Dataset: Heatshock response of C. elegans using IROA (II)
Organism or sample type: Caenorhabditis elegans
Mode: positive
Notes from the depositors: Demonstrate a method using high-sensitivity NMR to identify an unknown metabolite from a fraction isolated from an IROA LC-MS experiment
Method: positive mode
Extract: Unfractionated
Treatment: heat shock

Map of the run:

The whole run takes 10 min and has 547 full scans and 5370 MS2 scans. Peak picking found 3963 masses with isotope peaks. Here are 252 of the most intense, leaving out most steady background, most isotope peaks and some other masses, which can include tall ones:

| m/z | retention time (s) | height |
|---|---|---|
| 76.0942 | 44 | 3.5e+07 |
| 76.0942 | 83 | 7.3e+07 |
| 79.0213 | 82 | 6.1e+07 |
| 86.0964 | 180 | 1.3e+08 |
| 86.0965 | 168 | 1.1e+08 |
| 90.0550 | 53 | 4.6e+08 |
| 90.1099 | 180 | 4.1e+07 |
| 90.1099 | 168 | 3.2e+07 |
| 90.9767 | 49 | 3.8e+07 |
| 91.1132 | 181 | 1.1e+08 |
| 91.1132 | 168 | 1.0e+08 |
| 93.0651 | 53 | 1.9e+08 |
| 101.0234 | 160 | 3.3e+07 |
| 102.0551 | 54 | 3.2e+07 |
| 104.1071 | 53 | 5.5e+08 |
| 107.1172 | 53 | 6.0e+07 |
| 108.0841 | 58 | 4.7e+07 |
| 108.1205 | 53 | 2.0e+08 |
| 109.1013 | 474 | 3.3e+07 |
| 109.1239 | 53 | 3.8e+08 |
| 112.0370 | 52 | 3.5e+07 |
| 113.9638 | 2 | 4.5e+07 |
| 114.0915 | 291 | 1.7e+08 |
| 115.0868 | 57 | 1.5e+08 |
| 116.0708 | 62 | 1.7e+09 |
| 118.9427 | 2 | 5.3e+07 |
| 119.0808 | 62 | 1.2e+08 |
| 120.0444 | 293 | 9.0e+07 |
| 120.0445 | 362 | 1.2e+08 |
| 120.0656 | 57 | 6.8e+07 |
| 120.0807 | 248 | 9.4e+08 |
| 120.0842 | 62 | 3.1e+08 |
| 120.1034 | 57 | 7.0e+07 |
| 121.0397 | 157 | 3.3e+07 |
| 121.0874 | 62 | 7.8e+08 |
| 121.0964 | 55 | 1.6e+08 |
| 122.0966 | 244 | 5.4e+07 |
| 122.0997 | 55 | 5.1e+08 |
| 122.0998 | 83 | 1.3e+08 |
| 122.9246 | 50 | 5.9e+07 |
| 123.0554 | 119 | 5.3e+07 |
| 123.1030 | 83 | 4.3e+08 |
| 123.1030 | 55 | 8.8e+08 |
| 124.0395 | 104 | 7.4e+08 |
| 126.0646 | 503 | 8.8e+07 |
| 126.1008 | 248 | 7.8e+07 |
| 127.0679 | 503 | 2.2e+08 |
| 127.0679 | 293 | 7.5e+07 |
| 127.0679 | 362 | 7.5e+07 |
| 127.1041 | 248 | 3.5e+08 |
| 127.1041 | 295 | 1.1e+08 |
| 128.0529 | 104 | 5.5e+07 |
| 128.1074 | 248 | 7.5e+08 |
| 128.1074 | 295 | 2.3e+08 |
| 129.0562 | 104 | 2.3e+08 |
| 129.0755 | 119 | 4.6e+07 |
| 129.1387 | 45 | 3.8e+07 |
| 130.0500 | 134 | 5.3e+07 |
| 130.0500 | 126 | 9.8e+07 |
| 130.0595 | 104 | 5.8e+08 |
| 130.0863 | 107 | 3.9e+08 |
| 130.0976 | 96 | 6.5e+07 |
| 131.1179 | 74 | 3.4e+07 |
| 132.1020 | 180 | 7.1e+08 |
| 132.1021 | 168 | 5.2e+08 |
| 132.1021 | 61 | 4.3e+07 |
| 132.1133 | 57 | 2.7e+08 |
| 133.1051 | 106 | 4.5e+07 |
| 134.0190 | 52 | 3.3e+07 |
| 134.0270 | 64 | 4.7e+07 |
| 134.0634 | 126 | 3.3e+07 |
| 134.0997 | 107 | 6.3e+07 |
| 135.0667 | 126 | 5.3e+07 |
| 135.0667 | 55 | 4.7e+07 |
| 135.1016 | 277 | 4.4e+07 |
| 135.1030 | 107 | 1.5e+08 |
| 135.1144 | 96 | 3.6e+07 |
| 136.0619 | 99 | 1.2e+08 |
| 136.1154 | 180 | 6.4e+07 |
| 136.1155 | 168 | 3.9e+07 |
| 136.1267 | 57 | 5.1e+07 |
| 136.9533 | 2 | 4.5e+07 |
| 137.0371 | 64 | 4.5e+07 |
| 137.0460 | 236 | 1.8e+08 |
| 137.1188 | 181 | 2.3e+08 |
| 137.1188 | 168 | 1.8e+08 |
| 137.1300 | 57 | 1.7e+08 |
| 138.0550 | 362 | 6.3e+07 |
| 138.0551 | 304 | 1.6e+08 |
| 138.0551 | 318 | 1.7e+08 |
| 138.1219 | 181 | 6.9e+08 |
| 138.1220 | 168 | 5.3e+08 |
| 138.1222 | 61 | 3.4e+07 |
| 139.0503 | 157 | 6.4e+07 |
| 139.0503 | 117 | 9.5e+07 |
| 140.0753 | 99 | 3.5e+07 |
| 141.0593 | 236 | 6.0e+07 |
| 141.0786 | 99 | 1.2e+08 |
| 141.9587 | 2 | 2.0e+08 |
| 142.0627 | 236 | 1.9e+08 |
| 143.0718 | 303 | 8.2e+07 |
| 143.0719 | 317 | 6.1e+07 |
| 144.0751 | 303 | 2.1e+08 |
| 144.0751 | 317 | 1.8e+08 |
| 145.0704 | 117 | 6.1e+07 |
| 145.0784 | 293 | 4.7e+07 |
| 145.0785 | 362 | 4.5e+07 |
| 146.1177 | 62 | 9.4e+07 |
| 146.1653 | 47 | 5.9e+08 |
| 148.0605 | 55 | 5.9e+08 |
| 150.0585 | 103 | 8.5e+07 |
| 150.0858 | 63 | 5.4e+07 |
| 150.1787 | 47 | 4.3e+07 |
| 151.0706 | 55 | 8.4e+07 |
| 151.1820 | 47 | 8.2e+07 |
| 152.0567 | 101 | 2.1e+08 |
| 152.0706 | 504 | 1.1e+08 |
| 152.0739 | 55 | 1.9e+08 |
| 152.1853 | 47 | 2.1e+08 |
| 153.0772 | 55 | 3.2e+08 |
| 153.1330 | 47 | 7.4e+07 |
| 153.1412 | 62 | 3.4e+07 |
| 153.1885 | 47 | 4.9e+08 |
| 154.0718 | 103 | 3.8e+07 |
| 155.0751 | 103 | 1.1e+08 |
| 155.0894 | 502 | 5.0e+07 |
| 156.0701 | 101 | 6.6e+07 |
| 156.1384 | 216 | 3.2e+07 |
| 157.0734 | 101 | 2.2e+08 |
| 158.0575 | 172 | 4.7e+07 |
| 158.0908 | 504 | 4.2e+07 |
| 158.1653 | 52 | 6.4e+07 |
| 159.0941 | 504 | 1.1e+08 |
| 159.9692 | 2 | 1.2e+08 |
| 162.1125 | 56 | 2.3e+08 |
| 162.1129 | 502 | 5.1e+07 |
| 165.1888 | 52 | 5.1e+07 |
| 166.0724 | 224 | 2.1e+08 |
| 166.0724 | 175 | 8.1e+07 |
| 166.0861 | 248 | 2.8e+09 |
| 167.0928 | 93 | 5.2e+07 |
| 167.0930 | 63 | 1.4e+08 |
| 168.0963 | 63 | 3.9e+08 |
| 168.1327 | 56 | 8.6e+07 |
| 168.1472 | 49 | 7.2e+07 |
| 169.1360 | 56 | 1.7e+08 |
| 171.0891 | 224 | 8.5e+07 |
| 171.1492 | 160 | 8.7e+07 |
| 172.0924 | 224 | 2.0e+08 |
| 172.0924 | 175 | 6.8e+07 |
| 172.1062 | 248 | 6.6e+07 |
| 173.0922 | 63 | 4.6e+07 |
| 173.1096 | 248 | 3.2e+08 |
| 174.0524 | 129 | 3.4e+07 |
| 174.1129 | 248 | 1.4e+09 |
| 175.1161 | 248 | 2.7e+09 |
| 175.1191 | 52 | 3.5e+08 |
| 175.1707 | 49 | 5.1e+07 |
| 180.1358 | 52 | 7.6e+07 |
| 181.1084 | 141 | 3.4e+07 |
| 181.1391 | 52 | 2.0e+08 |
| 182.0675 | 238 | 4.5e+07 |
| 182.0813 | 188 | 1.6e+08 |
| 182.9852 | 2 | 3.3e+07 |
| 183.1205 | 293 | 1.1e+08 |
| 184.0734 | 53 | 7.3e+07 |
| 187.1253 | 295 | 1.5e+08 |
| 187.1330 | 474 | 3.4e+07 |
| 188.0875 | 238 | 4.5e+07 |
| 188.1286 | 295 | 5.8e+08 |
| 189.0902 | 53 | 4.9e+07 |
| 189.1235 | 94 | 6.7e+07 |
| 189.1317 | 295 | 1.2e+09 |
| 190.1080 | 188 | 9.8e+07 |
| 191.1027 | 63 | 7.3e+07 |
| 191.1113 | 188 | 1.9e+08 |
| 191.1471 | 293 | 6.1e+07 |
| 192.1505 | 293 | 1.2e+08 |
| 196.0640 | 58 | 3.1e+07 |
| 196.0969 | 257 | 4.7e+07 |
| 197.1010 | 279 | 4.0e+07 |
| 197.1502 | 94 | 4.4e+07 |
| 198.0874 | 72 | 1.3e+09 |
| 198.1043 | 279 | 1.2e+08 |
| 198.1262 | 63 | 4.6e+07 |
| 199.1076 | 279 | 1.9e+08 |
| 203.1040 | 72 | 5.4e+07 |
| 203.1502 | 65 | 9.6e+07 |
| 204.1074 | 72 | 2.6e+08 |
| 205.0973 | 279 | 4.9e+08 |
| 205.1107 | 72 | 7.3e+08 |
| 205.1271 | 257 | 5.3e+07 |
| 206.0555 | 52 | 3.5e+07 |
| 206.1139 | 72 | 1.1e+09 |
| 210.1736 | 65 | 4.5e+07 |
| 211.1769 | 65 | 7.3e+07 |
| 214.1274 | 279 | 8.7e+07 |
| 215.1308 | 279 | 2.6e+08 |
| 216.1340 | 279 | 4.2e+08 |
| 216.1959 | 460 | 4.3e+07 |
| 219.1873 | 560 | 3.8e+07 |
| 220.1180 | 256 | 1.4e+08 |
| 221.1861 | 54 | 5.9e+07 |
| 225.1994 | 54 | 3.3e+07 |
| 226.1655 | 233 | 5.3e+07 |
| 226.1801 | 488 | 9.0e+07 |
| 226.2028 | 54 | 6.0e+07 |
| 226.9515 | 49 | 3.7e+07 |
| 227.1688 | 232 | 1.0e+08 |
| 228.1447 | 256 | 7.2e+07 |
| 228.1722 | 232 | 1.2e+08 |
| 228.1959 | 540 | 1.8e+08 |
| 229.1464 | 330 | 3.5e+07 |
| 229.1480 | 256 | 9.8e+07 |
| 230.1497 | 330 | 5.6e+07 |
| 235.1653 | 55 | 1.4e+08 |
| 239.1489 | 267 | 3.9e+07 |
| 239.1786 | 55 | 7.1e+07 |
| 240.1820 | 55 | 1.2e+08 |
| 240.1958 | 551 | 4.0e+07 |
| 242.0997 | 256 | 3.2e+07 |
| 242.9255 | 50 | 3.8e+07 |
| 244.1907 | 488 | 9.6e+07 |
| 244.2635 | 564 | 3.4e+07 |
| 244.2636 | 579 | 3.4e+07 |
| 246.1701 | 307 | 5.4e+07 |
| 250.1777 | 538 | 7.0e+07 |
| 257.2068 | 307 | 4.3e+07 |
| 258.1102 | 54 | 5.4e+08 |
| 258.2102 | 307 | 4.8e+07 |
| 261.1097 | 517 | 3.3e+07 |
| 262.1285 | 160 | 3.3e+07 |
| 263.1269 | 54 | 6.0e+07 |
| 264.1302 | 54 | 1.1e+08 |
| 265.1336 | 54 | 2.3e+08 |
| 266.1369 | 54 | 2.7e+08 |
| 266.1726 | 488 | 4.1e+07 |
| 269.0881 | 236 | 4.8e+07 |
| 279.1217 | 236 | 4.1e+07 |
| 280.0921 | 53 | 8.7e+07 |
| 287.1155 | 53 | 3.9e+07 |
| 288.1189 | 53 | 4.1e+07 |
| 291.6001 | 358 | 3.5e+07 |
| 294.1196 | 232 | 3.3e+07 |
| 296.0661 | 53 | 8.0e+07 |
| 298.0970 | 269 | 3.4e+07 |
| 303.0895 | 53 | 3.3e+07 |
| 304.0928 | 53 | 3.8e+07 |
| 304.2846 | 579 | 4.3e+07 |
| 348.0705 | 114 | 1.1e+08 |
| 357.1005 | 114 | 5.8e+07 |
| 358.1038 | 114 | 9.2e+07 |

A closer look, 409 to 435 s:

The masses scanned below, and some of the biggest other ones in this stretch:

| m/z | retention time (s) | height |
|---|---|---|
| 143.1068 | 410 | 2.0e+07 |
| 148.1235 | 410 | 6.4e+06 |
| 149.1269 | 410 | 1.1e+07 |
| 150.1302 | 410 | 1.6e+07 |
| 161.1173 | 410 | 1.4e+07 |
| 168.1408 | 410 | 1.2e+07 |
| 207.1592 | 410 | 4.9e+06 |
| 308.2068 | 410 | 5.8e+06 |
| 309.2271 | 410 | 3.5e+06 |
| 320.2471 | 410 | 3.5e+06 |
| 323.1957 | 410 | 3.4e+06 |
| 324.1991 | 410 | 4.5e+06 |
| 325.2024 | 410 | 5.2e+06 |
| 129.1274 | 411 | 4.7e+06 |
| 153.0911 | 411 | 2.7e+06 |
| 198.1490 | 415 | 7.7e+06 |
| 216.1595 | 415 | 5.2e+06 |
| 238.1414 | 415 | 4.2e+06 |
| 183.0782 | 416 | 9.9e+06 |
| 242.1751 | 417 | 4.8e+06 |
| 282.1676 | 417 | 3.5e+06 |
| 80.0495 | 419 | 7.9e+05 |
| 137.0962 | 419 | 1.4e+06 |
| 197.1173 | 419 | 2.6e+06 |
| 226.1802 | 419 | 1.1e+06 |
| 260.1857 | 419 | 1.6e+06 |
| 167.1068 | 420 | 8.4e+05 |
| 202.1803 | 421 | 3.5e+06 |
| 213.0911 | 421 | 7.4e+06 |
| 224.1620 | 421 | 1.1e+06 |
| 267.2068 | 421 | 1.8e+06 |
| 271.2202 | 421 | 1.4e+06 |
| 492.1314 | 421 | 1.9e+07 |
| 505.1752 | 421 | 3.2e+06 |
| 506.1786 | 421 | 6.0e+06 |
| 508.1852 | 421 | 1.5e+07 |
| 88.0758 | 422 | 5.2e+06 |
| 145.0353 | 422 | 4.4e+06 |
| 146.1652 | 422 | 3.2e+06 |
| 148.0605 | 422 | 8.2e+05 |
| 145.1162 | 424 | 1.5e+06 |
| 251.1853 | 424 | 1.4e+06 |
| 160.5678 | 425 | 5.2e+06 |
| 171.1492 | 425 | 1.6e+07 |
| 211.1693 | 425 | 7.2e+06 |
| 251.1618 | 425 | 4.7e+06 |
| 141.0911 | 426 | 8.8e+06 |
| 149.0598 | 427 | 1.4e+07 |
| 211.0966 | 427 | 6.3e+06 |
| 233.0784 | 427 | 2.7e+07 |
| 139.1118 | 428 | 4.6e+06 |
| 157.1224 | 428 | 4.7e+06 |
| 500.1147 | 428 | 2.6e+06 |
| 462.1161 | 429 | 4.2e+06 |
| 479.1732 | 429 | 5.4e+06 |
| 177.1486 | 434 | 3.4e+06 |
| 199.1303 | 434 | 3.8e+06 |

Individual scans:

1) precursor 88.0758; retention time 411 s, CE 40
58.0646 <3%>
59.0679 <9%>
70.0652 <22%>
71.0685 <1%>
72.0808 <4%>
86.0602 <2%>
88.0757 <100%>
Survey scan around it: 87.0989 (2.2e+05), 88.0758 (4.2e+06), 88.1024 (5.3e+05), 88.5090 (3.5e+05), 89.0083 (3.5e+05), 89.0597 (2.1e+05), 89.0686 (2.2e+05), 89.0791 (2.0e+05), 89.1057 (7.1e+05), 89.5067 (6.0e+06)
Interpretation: C4H10NO+; most likely C4H9NO as [M+H]+. No structure assigned.
Annotated peaks:
  58.0646 C3H8N+ (loss of CH2O)
  70.0652 C4H8N+ (loss of H2O)
  88.0757 C4H10NO+ precursor

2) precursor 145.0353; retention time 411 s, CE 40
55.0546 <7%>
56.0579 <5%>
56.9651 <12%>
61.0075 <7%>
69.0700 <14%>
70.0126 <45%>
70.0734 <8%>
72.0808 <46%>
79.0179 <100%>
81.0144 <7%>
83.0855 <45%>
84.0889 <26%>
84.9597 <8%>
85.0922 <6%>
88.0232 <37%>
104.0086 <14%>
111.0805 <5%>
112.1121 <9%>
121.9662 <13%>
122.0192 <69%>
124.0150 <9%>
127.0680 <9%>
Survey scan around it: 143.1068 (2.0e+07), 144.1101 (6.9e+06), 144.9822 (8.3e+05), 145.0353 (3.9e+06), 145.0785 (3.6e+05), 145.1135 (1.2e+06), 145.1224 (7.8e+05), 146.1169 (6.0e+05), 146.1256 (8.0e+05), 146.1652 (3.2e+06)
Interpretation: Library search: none. No confident formula. Small ions: 79.0179 C5H3O+.

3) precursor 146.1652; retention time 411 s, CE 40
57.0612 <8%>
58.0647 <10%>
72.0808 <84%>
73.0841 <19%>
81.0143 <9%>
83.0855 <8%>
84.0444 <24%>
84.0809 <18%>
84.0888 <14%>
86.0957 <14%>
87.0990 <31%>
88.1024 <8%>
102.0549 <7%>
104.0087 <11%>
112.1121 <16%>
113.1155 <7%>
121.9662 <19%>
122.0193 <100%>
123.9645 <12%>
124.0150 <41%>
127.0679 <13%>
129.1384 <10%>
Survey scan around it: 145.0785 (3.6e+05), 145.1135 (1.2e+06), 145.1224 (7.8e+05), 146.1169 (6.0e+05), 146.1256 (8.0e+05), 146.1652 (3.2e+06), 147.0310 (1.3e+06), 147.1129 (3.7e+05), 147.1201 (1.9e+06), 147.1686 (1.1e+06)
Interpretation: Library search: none. No confident formula. Losses from the precursor: NH3 to 129.1384. Small ions: 129.1384 C7H17N2+, 72.0808 C4H10N+, 58.0647 C3H8N+.

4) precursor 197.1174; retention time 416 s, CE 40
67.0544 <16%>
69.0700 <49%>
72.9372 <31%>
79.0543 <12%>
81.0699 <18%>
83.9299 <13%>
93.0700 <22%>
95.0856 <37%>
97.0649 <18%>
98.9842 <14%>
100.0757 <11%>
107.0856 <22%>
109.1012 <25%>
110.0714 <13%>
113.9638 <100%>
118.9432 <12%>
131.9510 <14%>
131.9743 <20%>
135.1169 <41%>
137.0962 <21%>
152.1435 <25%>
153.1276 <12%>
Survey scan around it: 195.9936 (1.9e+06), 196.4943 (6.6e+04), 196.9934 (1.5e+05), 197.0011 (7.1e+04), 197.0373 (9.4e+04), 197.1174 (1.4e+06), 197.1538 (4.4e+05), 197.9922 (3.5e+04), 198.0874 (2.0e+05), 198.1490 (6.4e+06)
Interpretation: Best ion formula, uncertain: C11H17O3+. The call may need more than this one scan.
Annotated peaks:
  67.0544 C5H7+
  69.0700 C5H9+
  79.0543 C6H7+
  81.0699 C6H9+
  93.0700 C7H9+
  95.0856 C7H11+
  97.0649 C6H9O+
  107.0856 C8H11+ (loss of C3H6O3)
  109.1012 C8H13+ (loss of C3H4O3)
  135.1169 C10H15+ (loss of CH2O3)
  137.0962 C9H13O+ (loss of C2H4O2)
  153.1276 C10H17O+ (loss of CO2)

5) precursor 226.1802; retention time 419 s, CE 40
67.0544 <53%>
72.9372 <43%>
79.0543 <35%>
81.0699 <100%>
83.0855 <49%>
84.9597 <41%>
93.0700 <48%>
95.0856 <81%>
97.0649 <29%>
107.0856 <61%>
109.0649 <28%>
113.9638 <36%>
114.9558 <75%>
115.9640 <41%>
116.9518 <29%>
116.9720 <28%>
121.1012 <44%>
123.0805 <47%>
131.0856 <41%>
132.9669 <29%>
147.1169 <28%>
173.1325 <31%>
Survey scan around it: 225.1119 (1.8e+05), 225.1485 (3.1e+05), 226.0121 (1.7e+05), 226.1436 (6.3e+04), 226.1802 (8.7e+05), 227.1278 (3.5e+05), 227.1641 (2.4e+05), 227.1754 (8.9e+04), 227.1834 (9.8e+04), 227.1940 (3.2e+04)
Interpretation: Best ion formula, uncertain: C13H24NO2+.
Annotated peaks:
  67.0544 C5H7+
  79.0543 C6H7+
  81.0699 C6H9+
  83.0855 C6H11+
  93.0700 C7H9+
  95.0856 C7H11+
  97.0649 C6H9O+
  107.0856 C8H11+
  109.0649 C7H9O+
  121.1012 C9H13+
  123.0805 C8H11O+
  131.0856 C10H11+
  147.1169 C11H15+
  173.1325 C13H17+ (loss of 2 H2O + NH3)

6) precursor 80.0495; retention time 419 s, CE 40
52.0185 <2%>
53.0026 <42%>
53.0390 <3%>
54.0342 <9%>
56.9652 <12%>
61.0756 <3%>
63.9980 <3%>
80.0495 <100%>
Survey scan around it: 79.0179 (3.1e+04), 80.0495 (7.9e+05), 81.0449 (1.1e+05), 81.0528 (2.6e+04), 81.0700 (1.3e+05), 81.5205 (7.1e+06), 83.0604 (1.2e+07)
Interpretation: Best ion formula, uncertain: C5H6N+. The call may need more than this one scan.

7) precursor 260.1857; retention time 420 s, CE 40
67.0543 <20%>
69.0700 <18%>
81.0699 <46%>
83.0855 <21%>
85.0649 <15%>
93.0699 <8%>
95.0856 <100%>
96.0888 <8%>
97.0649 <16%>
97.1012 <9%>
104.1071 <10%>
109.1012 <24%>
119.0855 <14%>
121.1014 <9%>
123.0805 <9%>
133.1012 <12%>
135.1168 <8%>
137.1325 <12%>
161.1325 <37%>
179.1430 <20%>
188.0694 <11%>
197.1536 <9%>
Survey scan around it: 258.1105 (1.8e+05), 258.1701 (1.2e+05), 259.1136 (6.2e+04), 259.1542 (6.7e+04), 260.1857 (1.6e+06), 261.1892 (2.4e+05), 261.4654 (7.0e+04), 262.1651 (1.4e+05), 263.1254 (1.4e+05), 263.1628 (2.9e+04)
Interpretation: Composition C13H26NO4+; not identified further.
Annotated peaks:
  67.0543 C5H7+
  69.0700 C5H9+
  81.0699 C6H9+
  83.0855 C6H11+
  85.0649 C5H9O+
  93.0699 C7H9+
  95.0856 C7H11+
  97.0649 C6H9O+
  97.1012 C7H13+
  109.1012 C8H13+
  119.0855 C9H11+
  121.1014 C9H13+
  123.0805 C8H11O+
  133.1012 C10H13+
  135.1168 C10H15+
  137.1325 C10H17+
  161.1325 C12H17+
  179.1430 C12H19O+
  197.1536 C12H21O2+ (loss of CH5NO2)

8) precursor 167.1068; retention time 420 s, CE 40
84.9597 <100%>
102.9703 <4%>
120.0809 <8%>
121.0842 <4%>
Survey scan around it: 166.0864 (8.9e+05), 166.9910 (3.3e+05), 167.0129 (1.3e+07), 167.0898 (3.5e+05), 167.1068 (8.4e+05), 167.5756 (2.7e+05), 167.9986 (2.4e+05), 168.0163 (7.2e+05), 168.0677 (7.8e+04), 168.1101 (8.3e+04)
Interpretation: Best ion formula, uncertain: C10H15O2+. The call may need more than this one scan. Much of the strong signal is not assigned to this ion. The spectrum may be mixed.

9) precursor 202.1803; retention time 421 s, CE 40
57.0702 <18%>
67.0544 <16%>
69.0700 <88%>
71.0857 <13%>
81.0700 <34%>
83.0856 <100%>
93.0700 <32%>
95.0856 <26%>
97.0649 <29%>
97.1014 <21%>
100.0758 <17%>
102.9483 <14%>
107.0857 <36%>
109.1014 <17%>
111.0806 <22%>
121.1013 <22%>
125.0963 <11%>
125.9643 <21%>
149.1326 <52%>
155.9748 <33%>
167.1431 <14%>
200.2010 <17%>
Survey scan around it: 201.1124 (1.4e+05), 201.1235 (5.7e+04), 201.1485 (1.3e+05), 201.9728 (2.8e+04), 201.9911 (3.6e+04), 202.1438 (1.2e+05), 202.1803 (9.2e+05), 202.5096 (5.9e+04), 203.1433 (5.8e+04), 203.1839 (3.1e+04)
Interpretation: Composition C11H24NO2+; not identified further.
Annotated peaks:
  57.0702 C4H9+
  67.0544 C5H7+
  69.0700 C5H9+
  71.0857 C5H11+
  81.0700 C6H9+
  83.0856 C6H11+
  93.0700 C7H9+
  95.0856 C7H11+
  97.0649 C6H9O+
  97.1014 C7H13+
  100.0758 C5H10NO+
  107.0857 C8H11+
  109.1014 C8H13+
  111.0806 C7H11O+
  121.1013 C9H13+
  125.0963 C8H13O+
  149.1326 C11H17+ (loss of 2 H2O + NH3)
  167.1431 C11H19O+ (loss of H2O + NH3)

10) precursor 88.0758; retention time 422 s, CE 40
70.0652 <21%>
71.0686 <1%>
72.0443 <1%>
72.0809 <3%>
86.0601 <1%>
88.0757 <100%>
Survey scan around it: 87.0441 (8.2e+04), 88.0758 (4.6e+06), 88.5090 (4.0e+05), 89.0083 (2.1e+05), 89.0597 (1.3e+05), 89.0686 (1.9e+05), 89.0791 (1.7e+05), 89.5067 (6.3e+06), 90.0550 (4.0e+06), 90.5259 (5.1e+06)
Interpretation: Composition C4H10NO+; not identified further.
Annotated peaks:
  70.0652 C4H8N+ (loss of H2O)
  88.0757 C4H10NO+ precursor

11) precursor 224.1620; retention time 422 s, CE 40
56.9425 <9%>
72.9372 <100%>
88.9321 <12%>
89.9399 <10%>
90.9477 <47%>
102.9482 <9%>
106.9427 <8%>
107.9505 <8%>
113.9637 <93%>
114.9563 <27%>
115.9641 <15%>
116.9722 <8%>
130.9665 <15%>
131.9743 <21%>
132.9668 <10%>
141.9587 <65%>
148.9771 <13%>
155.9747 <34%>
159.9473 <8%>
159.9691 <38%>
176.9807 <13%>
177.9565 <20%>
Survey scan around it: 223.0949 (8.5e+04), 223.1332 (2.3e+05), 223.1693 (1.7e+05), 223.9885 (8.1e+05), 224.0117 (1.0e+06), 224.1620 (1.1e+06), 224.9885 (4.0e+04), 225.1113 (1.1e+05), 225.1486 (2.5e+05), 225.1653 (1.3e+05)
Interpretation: Composition C11H23NNaO2+; not identified further. Another ion of the same compound would help confirm this. Much of the strong signal is not assigned to this ion. The spectrum may be mixed.

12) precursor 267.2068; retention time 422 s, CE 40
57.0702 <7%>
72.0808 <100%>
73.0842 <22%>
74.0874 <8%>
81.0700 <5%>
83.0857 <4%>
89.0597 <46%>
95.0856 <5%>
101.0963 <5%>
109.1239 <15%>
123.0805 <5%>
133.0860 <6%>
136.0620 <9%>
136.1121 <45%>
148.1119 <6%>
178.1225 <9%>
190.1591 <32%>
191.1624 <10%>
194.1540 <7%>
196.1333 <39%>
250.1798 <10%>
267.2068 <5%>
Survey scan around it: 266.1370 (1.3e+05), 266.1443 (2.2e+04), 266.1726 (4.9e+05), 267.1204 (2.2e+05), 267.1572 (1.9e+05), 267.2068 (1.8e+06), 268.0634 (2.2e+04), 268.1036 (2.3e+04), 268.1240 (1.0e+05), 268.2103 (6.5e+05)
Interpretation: Best ion formula, uncertain: C15H27N2O2+.
Annotated peaks:
  57.0702 C4H9+
  72.0808 C4H10N+
  81.0700 C6H9+
  83.0857 C6H11+
  95.0856 C7H11+
  101.0963 C6H13O+
  123.0805 C8H11O+
  136.1121 C9H14N+
  148.1119 C10H14N+
  178.1225 C11H16NO+ (loss of C4H11NO)
  190.1591 C13H20N+ (loss of C2H7NO2)
  194.1540 C12H20NO+ (loss of C3H7NO)
  196.1333 C11H18NO2+ (loss of C4H9N)
  250.1798 C15H24NO2+ (loss of NH3)
  267.2068 C15H27N2O2+ precursor

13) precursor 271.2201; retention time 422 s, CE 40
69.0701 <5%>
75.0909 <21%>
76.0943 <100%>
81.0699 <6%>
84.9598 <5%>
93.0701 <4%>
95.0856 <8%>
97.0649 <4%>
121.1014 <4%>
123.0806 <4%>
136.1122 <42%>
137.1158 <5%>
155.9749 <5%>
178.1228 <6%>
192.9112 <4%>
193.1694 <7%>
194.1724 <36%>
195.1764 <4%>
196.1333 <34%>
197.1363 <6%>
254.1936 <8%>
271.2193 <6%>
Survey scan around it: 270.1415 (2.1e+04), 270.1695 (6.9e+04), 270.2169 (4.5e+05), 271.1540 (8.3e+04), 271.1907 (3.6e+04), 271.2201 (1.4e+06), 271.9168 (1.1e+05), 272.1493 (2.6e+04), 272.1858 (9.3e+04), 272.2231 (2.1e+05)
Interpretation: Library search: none. No confident formula. Small ions: 95.0856 C7H11+, 81.0699 C6H9+.

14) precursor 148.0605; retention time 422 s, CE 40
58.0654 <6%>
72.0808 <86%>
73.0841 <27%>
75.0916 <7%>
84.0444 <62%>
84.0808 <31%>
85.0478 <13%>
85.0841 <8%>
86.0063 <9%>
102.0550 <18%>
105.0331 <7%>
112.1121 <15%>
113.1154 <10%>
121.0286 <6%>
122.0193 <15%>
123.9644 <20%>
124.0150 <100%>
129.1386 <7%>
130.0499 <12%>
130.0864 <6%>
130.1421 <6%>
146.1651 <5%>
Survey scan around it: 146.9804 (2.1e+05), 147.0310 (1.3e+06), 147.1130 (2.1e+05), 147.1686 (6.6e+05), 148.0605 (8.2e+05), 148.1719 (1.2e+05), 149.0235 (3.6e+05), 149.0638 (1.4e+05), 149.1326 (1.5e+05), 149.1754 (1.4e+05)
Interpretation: C5H10NO4+; most likely C5H9NO4 as [M+H]+. No structure assigned.

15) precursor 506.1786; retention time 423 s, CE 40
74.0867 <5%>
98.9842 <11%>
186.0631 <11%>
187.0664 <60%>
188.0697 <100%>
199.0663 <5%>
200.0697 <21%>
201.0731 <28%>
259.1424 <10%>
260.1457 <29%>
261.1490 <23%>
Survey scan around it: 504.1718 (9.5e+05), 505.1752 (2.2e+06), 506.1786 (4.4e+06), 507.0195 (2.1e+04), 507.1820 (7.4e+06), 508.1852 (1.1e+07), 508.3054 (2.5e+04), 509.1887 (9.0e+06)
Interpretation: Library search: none. No confident formula.

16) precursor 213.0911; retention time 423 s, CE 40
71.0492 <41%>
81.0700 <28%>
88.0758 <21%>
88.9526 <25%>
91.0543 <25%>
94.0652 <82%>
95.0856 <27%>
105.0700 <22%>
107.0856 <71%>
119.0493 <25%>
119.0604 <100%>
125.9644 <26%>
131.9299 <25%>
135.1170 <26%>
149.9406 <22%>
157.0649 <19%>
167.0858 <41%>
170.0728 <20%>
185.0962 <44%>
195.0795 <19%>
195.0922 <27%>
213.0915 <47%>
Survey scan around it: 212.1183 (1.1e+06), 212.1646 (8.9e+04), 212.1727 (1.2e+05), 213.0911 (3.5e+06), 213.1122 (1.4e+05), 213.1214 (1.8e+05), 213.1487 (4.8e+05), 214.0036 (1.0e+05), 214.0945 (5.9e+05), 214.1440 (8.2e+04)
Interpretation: Best ion formula, uncertain: C14H13O2+.

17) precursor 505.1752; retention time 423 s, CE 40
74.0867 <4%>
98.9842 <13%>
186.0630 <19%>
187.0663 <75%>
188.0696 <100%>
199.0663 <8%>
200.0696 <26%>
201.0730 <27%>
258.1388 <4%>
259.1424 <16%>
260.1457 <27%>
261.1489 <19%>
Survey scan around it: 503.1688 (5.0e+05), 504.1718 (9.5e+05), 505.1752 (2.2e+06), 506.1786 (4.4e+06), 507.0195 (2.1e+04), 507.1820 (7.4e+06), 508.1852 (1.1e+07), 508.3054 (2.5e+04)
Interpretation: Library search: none. No confident formula.

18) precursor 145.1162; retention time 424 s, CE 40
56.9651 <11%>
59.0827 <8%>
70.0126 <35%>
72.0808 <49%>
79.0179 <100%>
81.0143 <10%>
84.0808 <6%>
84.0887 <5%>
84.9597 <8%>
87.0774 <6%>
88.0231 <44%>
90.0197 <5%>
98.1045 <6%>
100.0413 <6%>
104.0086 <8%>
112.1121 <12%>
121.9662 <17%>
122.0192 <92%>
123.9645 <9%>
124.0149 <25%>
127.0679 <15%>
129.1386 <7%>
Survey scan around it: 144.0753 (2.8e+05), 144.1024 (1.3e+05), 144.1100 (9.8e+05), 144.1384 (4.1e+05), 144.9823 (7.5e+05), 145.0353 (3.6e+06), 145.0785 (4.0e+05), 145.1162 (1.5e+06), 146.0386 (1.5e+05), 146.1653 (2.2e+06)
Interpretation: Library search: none. No confident formula. The spectrum may be mixed.

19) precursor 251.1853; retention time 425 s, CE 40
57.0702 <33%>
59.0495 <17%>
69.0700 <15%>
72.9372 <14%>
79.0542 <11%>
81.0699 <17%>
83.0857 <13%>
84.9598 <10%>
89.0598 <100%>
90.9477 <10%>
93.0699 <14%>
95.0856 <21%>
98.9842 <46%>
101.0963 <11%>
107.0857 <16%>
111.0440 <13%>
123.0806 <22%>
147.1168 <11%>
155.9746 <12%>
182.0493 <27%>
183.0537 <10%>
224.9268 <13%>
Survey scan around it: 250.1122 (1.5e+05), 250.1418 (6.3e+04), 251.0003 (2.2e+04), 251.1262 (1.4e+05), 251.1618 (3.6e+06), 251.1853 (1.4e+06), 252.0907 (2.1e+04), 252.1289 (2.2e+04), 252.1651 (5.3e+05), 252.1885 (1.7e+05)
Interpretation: C12H27O5+; most likely C12H26O5 as [M+H]+. No structure assigned.
Annotated peaks:
  57.0702 C4H9+
  59.0495 C3H7O+
  69.0700 C5H9+
  79.0542 C6H7+
  81.0699 C6H9+
  83.0857 C6H11+
  89.0598 C4H9O2+
  93.0699 C7H9+
  95.0856 C7H11+
  101.0963 C6H13O+
  107.0857 C8H11+
  111.0440 C6H7O2+
  123.0806 C8H11O+
  147.1168 C11H15+

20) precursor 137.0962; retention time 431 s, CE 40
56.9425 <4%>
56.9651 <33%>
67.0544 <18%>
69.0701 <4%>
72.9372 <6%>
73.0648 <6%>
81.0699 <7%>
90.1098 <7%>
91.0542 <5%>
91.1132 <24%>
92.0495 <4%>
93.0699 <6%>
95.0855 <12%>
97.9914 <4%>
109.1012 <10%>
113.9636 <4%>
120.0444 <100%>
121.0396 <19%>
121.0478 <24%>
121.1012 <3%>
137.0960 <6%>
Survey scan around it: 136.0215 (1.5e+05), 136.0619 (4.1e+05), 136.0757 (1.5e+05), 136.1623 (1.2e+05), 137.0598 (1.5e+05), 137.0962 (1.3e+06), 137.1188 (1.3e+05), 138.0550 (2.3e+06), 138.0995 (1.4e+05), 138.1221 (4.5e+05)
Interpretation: Best ion formula, uncertain: C9H13O+. Another ion of the same compound would help confirm this. Much of the strong signal is not assigned to this ion.

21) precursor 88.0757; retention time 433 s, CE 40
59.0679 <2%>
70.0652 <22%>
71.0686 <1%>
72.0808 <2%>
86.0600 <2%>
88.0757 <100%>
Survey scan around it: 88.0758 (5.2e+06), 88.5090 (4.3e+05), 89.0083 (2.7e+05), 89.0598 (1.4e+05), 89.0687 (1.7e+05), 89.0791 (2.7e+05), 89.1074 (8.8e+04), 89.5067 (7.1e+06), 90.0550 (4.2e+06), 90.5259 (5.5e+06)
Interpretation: Composition C4H10NO+; not identified further.
Annotated peaks:
  70.0652 C4H8N+ (loss of H2O)
  88.0757 C4H10NO+ precursor

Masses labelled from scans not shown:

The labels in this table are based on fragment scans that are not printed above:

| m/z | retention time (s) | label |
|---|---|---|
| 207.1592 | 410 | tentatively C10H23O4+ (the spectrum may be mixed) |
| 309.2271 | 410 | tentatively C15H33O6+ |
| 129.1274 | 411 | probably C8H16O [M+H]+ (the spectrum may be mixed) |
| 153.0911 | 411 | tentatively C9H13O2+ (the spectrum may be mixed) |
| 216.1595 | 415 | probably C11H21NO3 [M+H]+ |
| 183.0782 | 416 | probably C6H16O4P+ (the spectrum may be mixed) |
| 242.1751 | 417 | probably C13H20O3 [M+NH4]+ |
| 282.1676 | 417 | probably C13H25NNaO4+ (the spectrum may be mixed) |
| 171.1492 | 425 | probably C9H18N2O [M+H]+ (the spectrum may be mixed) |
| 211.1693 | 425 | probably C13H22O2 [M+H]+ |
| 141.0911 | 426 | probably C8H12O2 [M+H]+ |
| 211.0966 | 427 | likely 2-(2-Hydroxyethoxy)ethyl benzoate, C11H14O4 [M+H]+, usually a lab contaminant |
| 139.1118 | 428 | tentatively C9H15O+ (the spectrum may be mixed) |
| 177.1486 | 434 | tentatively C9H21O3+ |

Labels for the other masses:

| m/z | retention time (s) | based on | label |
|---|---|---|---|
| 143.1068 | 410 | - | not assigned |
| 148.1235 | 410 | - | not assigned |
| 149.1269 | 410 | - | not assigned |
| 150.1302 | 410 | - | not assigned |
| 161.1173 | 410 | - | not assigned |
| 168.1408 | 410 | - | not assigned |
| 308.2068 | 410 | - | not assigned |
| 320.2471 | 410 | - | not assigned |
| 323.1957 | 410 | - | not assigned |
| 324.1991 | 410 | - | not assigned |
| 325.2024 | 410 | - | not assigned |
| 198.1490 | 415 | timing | probably [M+H-H2O]+ of the molecule that gives 216.1595 (C11H21NO3) |
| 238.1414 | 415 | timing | probably [M+Na]+ of the molecule that gives 216.1595 (C11H21NO3) |
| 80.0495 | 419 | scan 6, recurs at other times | tentatively C5H6N+ (perhaps background, or a peak's tail) |
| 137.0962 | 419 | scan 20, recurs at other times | tentatively C9H13O+ (the spectrum may be mixed) (perhaps background, or a peak's tail) |
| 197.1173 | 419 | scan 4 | tentatively C11H17O3+ |
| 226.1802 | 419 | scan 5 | tentatively C13H24NO2+ |
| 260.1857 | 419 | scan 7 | C13H26NO4+ |
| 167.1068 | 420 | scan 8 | tentatively C10H15O2+ (the spectrum may be mixed) |
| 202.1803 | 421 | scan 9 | C11H24NO2+ |
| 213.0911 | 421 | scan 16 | tentatively C14H13O2+ |
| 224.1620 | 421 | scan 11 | probably C11H23NNaO2+ (the spectrum may be mixed) |
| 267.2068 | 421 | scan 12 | tentatively C15H27N2O2+ |
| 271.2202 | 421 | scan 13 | not assigned |
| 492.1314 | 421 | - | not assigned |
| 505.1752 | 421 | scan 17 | not assigned |
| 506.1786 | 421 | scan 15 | not assigned |
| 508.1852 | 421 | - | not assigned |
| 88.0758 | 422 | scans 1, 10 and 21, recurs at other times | probably C4H9NO [M+H]+ (perhaps background, or a peak's tail) |
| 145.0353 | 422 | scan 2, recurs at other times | not assigned (perhaps background, or a peak's tail) |
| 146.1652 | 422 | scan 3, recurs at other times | not assigned (perhaps background, or a peak's tail) |
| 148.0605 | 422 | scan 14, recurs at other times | probably C5H9NO4 [M+H]+ (perhaps background, or a peak's tail) |
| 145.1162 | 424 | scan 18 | not assigned |
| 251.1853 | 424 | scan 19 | probably C12H26O5 [M+H]+ |
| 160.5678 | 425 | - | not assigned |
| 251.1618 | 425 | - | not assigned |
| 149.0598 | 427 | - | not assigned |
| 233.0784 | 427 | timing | probably [M+Na]+ of the molecule that gives 211.0966 (likely 2-(2-Hydroxyethoxy)ethyl benzoate), usually a lab contaminant |
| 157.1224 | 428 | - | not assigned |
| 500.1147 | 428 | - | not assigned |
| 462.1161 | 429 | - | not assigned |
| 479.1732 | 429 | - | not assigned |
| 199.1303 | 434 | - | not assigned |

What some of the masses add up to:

- At 415 s, 3 masses probably come from one molecule, C11H21NO3: 216.1595 [M+H]+, 238.1414 [M+Na]+ and 198.1490 [M+H-H2O]+.
- At 427 s, 2 masses probably come from one molecule, likely 2-(2-Hydroxyethoxy)ethyl benzoate (C11H14O4), usually a lab contaminant: 211.0966 [M+H]+ and 233.0784 [M+Na]+.